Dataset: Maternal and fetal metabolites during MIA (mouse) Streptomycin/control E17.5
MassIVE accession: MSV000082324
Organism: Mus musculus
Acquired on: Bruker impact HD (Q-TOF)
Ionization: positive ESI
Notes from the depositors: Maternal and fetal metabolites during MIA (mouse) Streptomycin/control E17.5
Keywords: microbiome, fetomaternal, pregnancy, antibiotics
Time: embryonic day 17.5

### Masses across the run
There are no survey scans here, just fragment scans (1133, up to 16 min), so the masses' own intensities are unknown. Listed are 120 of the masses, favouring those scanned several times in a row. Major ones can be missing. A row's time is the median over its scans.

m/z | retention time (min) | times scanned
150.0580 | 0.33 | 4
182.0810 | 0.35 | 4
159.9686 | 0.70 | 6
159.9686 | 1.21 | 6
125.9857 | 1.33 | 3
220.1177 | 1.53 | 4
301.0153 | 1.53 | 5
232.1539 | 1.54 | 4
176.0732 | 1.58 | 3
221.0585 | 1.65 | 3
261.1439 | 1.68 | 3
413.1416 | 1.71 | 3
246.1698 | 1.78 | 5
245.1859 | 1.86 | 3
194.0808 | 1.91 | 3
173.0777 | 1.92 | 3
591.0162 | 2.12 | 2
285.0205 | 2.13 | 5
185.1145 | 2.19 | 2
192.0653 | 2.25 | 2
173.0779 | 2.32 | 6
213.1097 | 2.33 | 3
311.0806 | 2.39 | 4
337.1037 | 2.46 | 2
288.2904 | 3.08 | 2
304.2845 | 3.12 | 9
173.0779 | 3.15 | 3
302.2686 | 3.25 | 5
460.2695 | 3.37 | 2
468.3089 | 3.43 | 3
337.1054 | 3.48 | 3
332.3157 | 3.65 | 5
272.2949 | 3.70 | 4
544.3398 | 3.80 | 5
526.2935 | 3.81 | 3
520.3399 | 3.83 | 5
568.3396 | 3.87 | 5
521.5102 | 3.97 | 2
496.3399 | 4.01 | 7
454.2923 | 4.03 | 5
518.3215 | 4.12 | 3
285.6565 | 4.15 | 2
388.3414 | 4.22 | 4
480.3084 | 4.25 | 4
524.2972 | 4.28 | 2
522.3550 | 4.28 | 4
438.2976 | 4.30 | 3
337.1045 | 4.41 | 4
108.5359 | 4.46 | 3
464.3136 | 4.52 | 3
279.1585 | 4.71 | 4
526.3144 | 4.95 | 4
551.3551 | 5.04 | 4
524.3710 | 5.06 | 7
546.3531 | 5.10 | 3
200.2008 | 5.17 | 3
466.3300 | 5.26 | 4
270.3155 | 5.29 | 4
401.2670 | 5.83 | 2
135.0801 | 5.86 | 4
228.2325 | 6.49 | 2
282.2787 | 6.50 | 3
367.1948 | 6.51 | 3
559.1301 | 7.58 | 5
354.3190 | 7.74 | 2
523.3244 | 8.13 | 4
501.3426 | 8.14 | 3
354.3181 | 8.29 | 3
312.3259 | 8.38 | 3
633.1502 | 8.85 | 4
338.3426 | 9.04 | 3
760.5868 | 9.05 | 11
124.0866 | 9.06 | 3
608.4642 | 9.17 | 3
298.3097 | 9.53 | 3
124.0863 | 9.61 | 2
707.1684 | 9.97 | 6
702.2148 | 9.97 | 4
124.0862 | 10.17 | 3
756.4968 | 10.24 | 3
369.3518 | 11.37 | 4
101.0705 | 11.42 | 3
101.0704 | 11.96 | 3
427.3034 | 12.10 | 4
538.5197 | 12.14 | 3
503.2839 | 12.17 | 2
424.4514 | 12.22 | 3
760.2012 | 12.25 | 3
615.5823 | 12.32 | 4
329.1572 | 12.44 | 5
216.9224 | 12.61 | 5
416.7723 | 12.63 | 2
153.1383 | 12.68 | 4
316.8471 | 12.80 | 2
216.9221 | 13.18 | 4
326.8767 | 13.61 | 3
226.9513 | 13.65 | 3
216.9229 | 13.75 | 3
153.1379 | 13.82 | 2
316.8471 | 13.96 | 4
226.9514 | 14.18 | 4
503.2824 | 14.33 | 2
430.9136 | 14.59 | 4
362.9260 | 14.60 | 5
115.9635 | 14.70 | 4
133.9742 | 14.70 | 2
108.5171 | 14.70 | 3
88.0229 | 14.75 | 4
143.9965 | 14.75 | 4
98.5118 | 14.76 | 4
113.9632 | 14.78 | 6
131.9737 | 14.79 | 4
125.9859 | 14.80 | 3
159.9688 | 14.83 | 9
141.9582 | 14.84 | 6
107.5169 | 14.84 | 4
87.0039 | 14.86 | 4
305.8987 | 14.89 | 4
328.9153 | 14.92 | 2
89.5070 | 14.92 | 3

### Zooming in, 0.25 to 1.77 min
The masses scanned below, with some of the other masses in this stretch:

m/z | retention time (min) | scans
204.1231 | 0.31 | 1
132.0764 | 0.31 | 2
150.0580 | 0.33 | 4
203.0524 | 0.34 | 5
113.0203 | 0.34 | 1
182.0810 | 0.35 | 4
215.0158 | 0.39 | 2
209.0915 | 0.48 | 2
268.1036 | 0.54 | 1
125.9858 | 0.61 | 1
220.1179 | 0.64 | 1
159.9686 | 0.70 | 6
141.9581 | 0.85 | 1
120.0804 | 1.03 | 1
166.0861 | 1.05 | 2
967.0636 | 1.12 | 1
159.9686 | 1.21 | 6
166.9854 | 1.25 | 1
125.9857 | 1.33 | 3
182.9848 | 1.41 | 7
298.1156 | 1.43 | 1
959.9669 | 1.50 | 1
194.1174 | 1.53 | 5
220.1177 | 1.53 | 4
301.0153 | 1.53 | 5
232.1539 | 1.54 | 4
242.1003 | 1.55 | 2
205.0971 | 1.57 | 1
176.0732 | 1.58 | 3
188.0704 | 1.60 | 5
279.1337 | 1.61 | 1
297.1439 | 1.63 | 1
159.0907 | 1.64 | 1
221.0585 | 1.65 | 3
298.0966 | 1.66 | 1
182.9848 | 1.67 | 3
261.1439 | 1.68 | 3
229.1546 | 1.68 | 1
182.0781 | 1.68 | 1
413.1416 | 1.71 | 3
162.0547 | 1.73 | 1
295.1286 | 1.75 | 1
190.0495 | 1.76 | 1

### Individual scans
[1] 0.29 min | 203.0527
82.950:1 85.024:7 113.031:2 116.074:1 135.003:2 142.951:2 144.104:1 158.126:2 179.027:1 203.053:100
Ion formula probably C6H12NaO6+.

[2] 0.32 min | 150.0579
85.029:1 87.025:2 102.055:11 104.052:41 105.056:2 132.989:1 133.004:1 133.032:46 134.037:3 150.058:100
Best structure, with high confidence: Methionine, CSCCC(N)C(=O)O (C5H11NO2S, [M+H]+). (p = 0.91). Class: Carboxylic acids and derivatives.
Chance of each structure for C5H11NO2S [M+H]+:
Methionine, CSCCC(N)C(=O)O (0.91)
other (0.09)
Fragment ions:
102.055 C4H8NO2+ (loss of CH4S)
104.052 C4H10NS+ (loss of CH2O2)
133.032 C5H9O2S+ (loss of NH3)
150.058 precursor

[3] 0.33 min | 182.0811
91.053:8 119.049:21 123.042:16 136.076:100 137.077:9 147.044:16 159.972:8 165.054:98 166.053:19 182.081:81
[M+H]+ of Tyrosine (C9H11NO3); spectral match. NC(Cc1ccc(O)cc1)C(=O)O. (Organic acids and derivatives > Carboxylic acids and derivatives).
Fragment ions:
91.053 C7H7+ (loss of C2H5NO3)
119.049 C8H7O+ (loss of CH5NO2)
136.076 C8H10NO+ (loss of CH2O2)
147.044 C9H7O2+ (loss of H2O + NH3)
165.054 C9H9O3+ (loss of NH3)
182.081 precursor

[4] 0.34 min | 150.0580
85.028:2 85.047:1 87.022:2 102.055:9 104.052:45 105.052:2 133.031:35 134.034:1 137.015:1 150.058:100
Best structure, with high confidence: Methionine, CSCCC(N)C(=O)O (C5H11NO2S, [M+H]+). (p = 0.91). Class: Carboxylic acids and derivatives.
Chance of each structure for C5H11NO2S [M+H]+:
Methionine, CSCCC(N)C(=O)O (0.91)
other (0.09)
Fragment ions:
85.028 C4H5O2+
102.055 C4H8NO2+ (loss of CH4S)
104.052 C4H10NS+ (loss of CH2O2)
133.031 C5H9O2S+ (loss of NH3)
150.058 precursor

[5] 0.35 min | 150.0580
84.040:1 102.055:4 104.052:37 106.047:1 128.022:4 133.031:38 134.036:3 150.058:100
Best structure, with high confidence: Methionine, CSCCC(N)C(=O)O (C5H11NO2S, [M+H]+). (p = 0.91). Class: Carboxylic acids and derivatives.
Chance of each structure for C5H11NO2S [M+H]+:
Methionine, CSCCC(N)C(=O)O (0.91)
other (0.09)
Fragment ions:
102.055 C4H8NO2+ (loss of CH4S)
104.052 C4H10NS+ (loss of CH2O2)
133.031 C5H9O2S+ (loss of NH3)
150.058 precursor

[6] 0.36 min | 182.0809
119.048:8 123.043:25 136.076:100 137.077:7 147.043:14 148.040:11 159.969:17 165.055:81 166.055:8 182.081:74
Formula C9H11NO3, ion [M+H]+. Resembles Tyrosine (NC(Cc1ccc(O)cc1)C(=O)O) but not peak for peak; possibly an isomer. Belongs to Organic acids and derivatives > Carboxylic acids and derivatives.
Fragment ions:
119.048 C8H7O+ (loss of CH5NO2)
123.043 C7H7O2+ (loss of C2H5NO)
136.076 C8H10NO+ (loss of CH2O2)
147.043 C9H7O2+ (loss of H2O + NH3)
165.055 C9H9O3+ (loss of NH3)
182.081 precursor

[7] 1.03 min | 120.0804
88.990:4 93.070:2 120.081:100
Ion formula probably C8H10N+. Possibly formed in the source.

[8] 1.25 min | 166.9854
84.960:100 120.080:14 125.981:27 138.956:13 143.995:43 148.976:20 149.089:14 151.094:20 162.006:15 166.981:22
Reads as inorganic or metal-containing ion. This scan alone may not settle the call. (p = 0.62)

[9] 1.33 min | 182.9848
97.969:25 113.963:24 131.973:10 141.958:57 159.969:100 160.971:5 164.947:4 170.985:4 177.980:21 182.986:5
Reads as inorganic or metal-containing ion. (p = 0.80)

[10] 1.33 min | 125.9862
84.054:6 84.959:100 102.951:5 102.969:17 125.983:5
Likely calcium adduct ion: CaC3H4NO2+. This scan alone may not settle the call. (p = 0.84)

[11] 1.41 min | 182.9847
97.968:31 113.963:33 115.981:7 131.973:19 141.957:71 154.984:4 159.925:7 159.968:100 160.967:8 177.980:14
Reads as inorganic or metal-containing ion. (p = 0.80)

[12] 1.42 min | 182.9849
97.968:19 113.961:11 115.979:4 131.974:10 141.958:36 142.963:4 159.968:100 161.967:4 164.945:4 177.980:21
Reads as inorganic or metal-containing ion. (p = 0.80)

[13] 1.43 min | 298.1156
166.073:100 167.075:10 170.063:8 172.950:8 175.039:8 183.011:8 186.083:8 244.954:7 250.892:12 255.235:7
Mass differences fit C5H8O4 to 166.073.

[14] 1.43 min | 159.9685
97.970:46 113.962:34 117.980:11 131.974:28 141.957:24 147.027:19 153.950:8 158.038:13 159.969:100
Reads as inorganic or metal-containing ion. (p = 0.80)

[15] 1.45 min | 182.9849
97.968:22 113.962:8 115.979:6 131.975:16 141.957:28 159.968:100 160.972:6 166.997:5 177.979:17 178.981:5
Reads as inorganic or metal-containing ion. (p = 0.80)

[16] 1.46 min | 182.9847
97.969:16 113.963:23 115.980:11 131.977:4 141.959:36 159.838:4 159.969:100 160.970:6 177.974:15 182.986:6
Reads as inorganic or metal-containing ion. (p = 0.80)

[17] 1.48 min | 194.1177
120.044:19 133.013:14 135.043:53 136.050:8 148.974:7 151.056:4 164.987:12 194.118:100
Likely formula C11H15NO2 ([M+H]+, ion C11H16NO2+). (p = 0.94).
Chance of each structure for C11H15NO2 [M+H]+:
CC(N)CCc1ccc2cc1OCO2 (0.09)
1,3-Benzodioxolylbutanamine, CCC(N)Cc1ccc2c(c1)OCO2 (0.04)
other (0.87)
Fragment ions:
120.044 C7H6NO+ (loss of C4H10O)
135.043 C8H7O2+ (loss of C3H9N)
194.118 precursor

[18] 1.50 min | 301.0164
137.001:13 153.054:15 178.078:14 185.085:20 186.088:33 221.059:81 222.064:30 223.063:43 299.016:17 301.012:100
Mass differences fit SO3 to 221.059.

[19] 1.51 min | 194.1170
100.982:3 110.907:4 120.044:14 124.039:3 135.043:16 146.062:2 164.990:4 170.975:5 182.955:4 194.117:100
Likely formula C11H15NO2 ([M+H]+, ion C11H16NO2+). (p = 0.89).
Fragment ions:
120.044 C7H6NO+ (loss of C4H10O)
124.039 C6H6NO2+ (loss of C5H10)
135.043 C8H7O2+ (loss of C3H9N)
194.117 precursor

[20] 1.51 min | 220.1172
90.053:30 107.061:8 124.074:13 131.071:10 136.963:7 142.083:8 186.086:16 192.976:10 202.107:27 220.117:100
Ion formula probably C9H18NO5+.

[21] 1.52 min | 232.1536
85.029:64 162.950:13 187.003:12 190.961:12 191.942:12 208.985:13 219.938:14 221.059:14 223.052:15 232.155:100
Ion formula C11H22NO4+; adduct and structure open. This scan alone may not settle the call.

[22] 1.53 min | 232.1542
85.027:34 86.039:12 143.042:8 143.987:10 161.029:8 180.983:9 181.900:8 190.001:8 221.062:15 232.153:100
Ion formula C11H22NO4+; adduct and structure open. This scan alone may not settle the call.

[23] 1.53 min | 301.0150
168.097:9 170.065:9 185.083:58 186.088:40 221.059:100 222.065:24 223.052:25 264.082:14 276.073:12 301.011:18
Mass differences fit SO3 to 221.059.

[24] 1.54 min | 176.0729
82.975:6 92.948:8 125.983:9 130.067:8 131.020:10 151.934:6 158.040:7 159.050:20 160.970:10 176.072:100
Ion formula C7H14NO2S+; adduct and structure open. This scan alone may not settle the call.

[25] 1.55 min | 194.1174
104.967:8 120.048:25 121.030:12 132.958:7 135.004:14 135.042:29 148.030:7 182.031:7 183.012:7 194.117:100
Ion formula C11H16NO2+; adduct and structure open.

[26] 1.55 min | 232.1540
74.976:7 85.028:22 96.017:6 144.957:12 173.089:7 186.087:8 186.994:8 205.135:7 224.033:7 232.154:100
Ion formula probably C11H22NO4+.

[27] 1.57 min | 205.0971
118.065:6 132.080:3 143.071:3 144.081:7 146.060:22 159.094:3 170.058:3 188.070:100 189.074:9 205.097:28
Tryptophan, C11H12N2O2, [M+H]+, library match (level 2). SMILES NC(Cc1c[nH]c2ccccc12)C(=O)O Ambiguous: O=C(O)CNCc1c[nH]c2ccccc12 fits too. Belongs to Indoles and derivatives.
Fragment ions:
118.065 C8H8N+ (loss of C3H5NO2)
132.080 C9H10N+ (loss of C2H3NO2)
144.081 C10H10N+ (loss of CH3NO2)
146.060 C9H8NO+ (loss of C2H5NO)
170.058 C11H8NO+ (loss of H2O + NH3)
188.070 C11H10NO2+ (loss of NH3)
205.097 precursor

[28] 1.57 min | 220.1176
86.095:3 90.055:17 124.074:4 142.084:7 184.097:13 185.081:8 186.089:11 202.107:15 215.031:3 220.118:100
[M+H]+ of C9H17NO5; best candidate, uncertain: pantothenic acid, CC(C)(CO)C(O)C(=O)NCCC(=O)O. (p = 0.56).
Chance of each structure for C9H17NO5 [M+H]+:
pantothenic acid, CC(C)(CO)C(O)C(=O)NCCC(=O)O (0.56)
other (0.44)
Fragment ions:
90.055 C3H8NO2+
124.074 C7H10NO+
184.097 C9H14NO3+ (loss of 2 H2O)
185.081 C9H13O4+ (loss of H2O + NH3)
202.107 C9H16NO4+ (loss of H2O)
220.118 precursor

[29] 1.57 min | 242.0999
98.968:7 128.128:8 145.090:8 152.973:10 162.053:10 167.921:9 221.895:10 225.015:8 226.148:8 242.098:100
Comes out with scan 28, and together they fit one molecule, C9H17NO5, as [M+H]+ there and [M+Na]+ here. So this ion is probably C9H17NNaO5+.

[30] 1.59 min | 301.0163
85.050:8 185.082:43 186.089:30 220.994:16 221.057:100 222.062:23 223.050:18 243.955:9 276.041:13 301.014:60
Tentative formulas, best first: C10H10ClN4O3S+, score 0.14. Mass differences fit SO3 to 221.057.

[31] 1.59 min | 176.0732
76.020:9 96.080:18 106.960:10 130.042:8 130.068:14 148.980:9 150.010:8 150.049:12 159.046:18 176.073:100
Ion formula probably C7H14NO2S+. This scan alone may not settle the call.

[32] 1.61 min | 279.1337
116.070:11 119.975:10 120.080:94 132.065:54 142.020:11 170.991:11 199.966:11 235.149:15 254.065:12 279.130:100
No confident match or formula.

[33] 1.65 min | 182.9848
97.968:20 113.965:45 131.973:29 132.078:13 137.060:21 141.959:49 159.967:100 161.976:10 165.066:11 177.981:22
Reads as inorganic or metal-containing ion. (p = 0.80)

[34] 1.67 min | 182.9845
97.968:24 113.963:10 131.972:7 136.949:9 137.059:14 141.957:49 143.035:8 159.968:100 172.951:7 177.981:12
Reads as inorganic or metal-containing ion. (p = 0.80)

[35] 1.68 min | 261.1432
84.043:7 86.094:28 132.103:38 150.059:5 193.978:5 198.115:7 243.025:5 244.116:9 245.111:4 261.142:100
[M+H]+ of C11H20N2O5; a weak lead is gamma-Glutamylleucine, CC(C)CC(NC(=O)CCC(N)C(=O)O)C(=O)O or something close to it. (p = 0.58). Class: Carboxylic acids and derivatives.
Chance of each structure for C11H20N2O5 [M+H]+:
gamma-Glutamylleucine, CC(C)CC(NC(=O)CCC(N)C(=O)O)C(=O)O (0.44)
gamma-Glu-Ile, CCC(C)C(NC(=O)CCC(N)C(=O)O)C(=O)O (0.09)
other (0.47)
Fragment ions:
84.043 C4H6NO+
132.103 C6H14NO2+
244.116 C11H18NO5+ (loss of NH3)
245.111 C10H17N2O5+ (loss of CH4)
261.142 precursor

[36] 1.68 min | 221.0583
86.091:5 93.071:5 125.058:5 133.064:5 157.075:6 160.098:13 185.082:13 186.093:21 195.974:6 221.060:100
Mass differences fit HCl to 185.082.

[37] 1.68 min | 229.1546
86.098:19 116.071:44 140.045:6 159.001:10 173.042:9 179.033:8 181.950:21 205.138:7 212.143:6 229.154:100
Ion formula C11H21N2O3+; adduct and structure open. This scan alone may not settle the call.

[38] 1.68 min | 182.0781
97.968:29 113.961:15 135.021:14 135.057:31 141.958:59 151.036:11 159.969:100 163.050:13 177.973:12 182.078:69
Reads as inorganic or metal-containing ion. (p = 0.80)

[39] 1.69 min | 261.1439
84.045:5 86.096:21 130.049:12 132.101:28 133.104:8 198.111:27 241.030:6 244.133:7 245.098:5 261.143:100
[M+H]+ of C11H20N2O5; a weak lead is gamma-Glutamylleucine, CC(C)CC(NC(=O)CCC(N)C(=O)O)C(=O)O or something close to it. (p = 0.58). Class: Carboxylic acids and derivatives.
Chance of each structure for C11H20N2O5 [M+H]+:
gamma-Glutamylleucine, CC(C)CC(NC(=O)CCC(N)C(=O)O)C(=O)O (0.38)
gamma-Glu-Ile, CCC(C)C(NC(=O)CCC(N)C(=O)O)C(=O)O (0.28)
2-[[(4S)-4-amino-4-carboxybutanoyl]amino]hexanoic acid, CCCCC(NC(=O)CCC(N)C(=O)O)C(=O)O (0.04)
other (0.30)
Fragment ions:
84.045 C4H6NO+
86.096 C5H12N+
130.049 C5H8NO3+
132.101 C6H14NO2+
198.111 C10H16NO3+ (loss of CH5NO2)
261.143 precursor

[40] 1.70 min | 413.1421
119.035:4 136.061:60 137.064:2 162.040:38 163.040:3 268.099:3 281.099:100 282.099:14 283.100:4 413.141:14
Level 3: C15H20N6O8 | [M+H]+ | N6-Threonylcarbamoyladenosine or isomer | C(=O)(Nc1ncnc2c1ncn2C1OC(CO)C(O)C1O)NC(C(=O)O)C(C)O. Belongs to Nucleosides, nucleotides, and analogues / Purine nucleosides.
Fragment ions:
136.061 C5H6N5+
281.099 C10H13N6O4+
282.099 C14H12N5O2+
283.100 C6H15N6O7+
413.141 precursor

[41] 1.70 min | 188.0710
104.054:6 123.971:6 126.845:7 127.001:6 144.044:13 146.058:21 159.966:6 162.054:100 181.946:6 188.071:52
Comes out with scan 27, and the two masses fit one molecule, C11H12N2O2, as [M+H]+ there and [M+H-NH3]+ here. That would make the ion C11H10NO2+.
Fragment ions:
144.044 C9H6NO+ (loss of C2H4O)
162.054 C9H8NO2+ (loss of C2H2)
188.071 precursor

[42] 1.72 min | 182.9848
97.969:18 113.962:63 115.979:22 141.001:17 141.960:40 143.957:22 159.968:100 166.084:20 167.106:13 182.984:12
Reads as inorganic or metal-containing ion. This scan alone may not settle the call. (p = 0.77)

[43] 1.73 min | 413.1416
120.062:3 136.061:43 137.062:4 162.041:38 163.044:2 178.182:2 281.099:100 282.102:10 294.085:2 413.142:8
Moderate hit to N6-Threonylcarbamoyladenosine, OC1C(CO)OC(n2cnc3c(NC(=O)NC(C(=O)O)C(C)O)ncnc32)C1O; C15H20N6O8 as [M+H]+. The formula is firmer than the structure. Class: Nucleosides, nucleotides, and analogues / Purine nucleosides.
Fragment ions:
162.041 C6H4N5O+
281.099 C10H13N6O4+
413.142 precursor

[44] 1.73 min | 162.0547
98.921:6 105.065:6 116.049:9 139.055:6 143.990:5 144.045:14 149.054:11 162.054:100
Likely formula C9H7NO2 ([M+H]+, ion C9H8NO2+).

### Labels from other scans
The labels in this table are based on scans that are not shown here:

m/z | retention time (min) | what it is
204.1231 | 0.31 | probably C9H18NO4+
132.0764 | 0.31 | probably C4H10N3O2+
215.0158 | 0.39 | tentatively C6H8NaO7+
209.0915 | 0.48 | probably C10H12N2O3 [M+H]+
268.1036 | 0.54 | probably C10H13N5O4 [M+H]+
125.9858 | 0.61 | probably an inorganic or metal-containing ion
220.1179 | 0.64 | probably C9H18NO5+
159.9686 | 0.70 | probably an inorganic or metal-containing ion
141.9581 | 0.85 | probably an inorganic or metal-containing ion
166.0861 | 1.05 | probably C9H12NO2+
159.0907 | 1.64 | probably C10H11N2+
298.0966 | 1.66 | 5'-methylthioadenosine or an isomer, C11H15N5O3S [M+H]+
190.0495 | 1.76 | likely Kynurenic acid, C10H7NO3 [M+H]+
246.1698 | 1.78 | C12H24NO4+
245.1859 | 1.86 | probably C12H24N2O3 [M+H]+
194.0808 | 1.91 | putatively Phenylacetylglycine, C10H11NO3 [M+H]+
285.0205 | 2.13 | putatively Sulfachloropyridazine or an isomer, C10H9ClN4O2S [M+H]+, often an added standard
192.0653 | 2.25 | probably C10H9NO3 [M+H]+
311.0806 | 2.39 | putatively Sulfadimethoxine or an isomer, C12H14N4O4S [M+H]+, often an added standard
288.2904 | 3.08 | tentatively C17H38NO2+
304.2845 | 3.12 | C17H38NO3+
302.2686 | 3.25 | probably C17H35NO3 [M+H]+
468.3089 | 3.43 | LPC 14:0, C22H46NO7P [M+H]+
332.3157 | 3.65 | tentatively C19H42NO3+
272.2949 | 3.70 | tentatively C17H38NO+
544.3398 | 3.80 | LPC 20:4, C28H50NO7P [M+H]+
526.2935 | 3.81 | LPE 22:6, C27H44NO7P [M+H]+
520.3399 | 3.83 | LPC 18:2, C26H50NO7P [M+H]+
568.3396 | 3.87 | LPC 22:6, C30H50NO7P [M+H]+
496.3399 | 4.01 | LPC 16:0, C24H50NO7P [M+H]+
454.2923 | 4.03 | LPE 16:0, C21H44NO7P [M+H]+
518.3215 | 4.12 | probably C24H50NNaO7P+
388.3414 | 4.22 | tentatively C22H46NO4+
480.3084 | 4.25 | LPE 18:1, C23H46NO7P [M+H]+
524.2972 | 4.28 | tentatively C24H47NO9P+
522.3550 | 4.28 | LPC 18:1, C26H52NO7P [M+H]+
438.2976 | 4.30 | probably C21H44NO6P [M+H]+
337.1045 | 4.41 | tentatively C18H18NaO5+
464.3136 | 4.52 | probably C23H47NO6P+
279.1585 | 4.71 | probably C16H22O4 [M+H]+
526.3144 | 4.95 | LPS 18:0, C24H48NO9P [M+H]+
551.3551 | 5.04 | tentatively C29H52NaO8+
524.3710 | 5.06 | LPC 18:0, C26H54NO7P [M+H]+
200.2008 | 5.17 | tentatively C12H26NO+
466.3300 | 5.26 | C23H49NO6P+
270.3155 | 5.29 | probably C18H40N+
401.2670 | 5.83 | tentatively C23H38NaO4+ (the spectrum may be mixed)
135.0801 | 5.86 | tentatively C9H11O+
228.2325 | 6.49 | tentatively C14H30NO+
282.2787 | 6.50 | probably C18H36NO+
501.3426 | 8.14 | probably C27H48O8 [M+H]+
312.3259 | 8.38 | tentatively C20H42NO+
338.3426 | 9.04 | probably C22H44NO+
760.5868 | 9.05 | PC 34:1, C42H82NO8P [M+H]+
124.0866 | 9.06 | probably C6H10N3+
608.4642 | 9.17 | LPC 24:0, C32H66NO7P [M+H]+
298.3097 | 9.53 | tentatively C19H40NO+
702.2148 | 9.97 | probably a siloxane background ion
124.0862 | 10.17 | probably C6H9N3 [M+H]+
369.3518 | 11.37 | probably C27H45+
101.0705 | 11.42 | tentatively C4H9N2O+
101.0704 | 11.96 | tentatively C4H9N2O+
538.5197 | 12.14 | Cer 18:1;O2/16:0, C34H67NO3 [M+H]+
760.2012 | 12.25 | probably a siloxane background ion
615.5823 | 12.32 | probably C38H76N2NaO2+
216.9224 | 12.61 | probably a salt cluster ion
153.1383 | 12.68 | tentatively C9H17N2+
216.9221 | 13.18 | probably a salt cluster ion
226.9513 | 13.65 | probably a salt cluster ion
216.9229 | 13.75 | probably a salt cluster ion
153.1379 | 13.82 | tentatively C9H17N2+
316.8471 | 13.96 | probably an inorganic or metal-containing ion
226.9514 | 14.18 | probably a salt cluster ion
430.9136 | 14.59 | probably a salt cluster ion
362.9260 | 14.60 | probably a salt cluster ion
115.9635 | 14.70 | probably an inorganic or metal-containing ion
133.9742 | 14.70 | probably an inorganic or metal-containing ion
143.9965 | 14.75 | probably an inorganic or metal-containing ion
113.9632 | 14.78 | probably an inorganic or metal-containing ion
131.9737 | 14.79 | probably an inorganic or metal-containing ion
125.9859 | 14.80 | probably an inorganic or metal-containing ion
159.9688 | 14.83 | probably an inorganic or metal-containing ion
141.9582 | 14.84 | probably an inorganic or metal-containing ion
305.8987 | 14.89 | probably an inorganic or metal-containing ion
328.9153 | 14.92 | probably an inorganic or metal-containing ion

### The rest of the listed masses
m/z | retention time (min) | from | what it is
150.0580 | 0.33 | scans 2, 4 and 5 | Methionine, C5H11NO2S [M+H]+
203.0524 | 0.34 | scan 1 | tentatively C6H12NaO6+
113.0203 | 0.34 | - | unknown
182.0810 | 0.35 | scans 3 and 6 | putatively Tyrosine, C9H11NO3 [M+H]+
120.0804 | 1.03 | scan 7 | tentatively C8H10N+
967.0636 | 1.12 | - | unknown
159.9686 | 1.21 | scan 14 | probably an inorganic or metal-containing ion
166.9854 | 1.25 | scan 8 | probably an inorganic or metal-containing ion
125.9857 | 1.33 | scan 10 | probably a calcium adduct ion
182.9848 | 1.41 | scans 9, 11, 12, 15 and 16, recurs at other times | probably an inorganic or metal-containing ion (perhaps background, or a peak's tail)
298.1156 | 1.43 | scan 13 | unknown
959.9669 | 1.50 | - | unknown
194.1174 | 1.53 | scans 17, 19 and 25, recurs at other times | probably C11H15NO2 [M+H]+ (perhaps background, or a peak's tail)
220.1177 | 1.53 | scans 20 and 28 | tentatively pantothenic acid, C9H17NO5 [M+H]+
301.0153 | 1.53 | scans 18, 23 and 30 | unknown
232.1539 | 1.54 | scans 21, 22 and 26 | probably C11H22NO4+
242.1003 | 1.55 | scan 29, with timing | probably [M+Na]+ of the molecule that gives 220.1177 (tentatively pantothenic acid)
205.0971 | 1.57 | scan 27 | putatively Tryptophan or an isomer, C11H12N2O2 [M+H]+
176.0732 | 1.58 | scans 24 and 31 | probably C7H14NO2S+
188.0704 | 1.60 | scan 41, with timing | probably [M+H-NH3]+ of the molecule that gives 205.0971 (putatively Tryptophan or an isomer)
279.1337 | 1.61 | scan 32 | unknown
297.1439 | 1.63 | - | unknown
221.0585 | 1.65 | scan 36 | unknown
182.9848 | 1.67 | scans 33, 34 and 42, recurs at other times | probably an inorganic or metal-containing ion (perhaps background, or a peak's tail)
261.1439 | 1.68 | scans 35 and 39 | tentatively gamma-Glutamylleucine or an isomer, C11H20N2O5 [M+H]+
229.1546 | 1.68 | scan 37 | probably C11H21N2O3+
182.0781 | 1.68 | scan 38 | probably an inorganic or metal-containing ion
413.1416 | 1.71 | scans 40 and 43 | tentatively N6-Threonylcarbamoyladenosine or an isomer, C15H20N6O8 [M+H]+
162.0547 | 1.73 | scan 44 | probably C9H7NO2 [M+H]+
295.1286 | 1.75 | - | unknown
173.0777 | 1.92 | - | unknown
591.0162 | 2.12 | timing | probably [2M+Na]+ of the molecule that gives 285.0205 (putatively Sulfachloropyridazine or an isomer), often an added standard
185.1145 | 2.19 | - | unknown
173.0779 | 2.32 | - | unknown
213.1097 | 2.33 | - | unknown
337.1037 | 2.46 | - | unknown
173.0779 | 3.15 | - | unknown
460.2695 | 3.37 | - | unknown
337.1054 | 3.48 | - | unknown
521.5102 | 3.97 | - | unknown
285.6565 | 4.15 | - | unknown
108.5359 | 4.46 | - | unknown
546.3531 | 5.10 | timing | probably [M+Na]+ of the molecule that gives 524.3710 (LPC 18:0)
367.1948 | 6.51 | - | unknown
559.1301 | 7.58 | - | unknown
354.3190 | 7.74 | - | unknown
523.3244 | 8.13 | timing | probably [M+Na]+ of the molecule that gives 501.3426 (C27H48O8)
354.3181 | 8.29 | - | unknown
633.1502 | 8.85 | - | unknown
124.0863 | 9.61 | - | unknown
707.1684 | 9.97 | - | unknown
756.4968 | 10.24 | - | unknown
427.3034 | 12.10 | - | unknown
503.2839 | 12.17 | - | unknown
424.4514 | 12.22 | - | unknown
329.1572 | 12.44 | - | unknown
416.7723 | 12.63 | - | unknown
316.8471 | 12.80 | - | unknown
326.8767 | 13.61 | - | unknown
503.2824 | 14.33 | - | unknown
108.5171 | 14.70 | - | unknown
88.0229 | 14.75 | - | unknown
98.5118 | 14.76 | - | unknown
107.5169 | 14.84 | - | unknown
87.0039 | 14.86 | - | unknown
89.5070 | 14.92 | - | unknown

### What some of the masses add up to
- At 1.53 min, 2 masses probably come from one molecule, tentatively pantothenic acid (C9H17NO5): 220.1177 [M+H]+ and 242.1003 [M+Na]+.
- At 1.57 min, 2 masses probably come from one molecule, putatively Tryptophan or an isomer (C11H12N2O2): 205.0971 [M+H]+ and 188.0704 [M+H-NH3]+.
- At 2.13 min, 2 masses probably come from one molecule, putatively Sulfachloropyridazine or an isomer (C10H9ClN4O2S), often an added standard: 285.0205 [M+H]+ and 591.0162 [2M+Na]+.
- At 5.06 min, 2 masses probably come from one molecule, LPC 18:0 (C26H54NO7P): 524.3710 [M+H]+ and 546.3531 [M+Na]+.
- At 8.14 min, 2 masses probably come from one molecule, C27H48O8: 501.3426 [M+H]+ and 523.3244 [M+Na]+.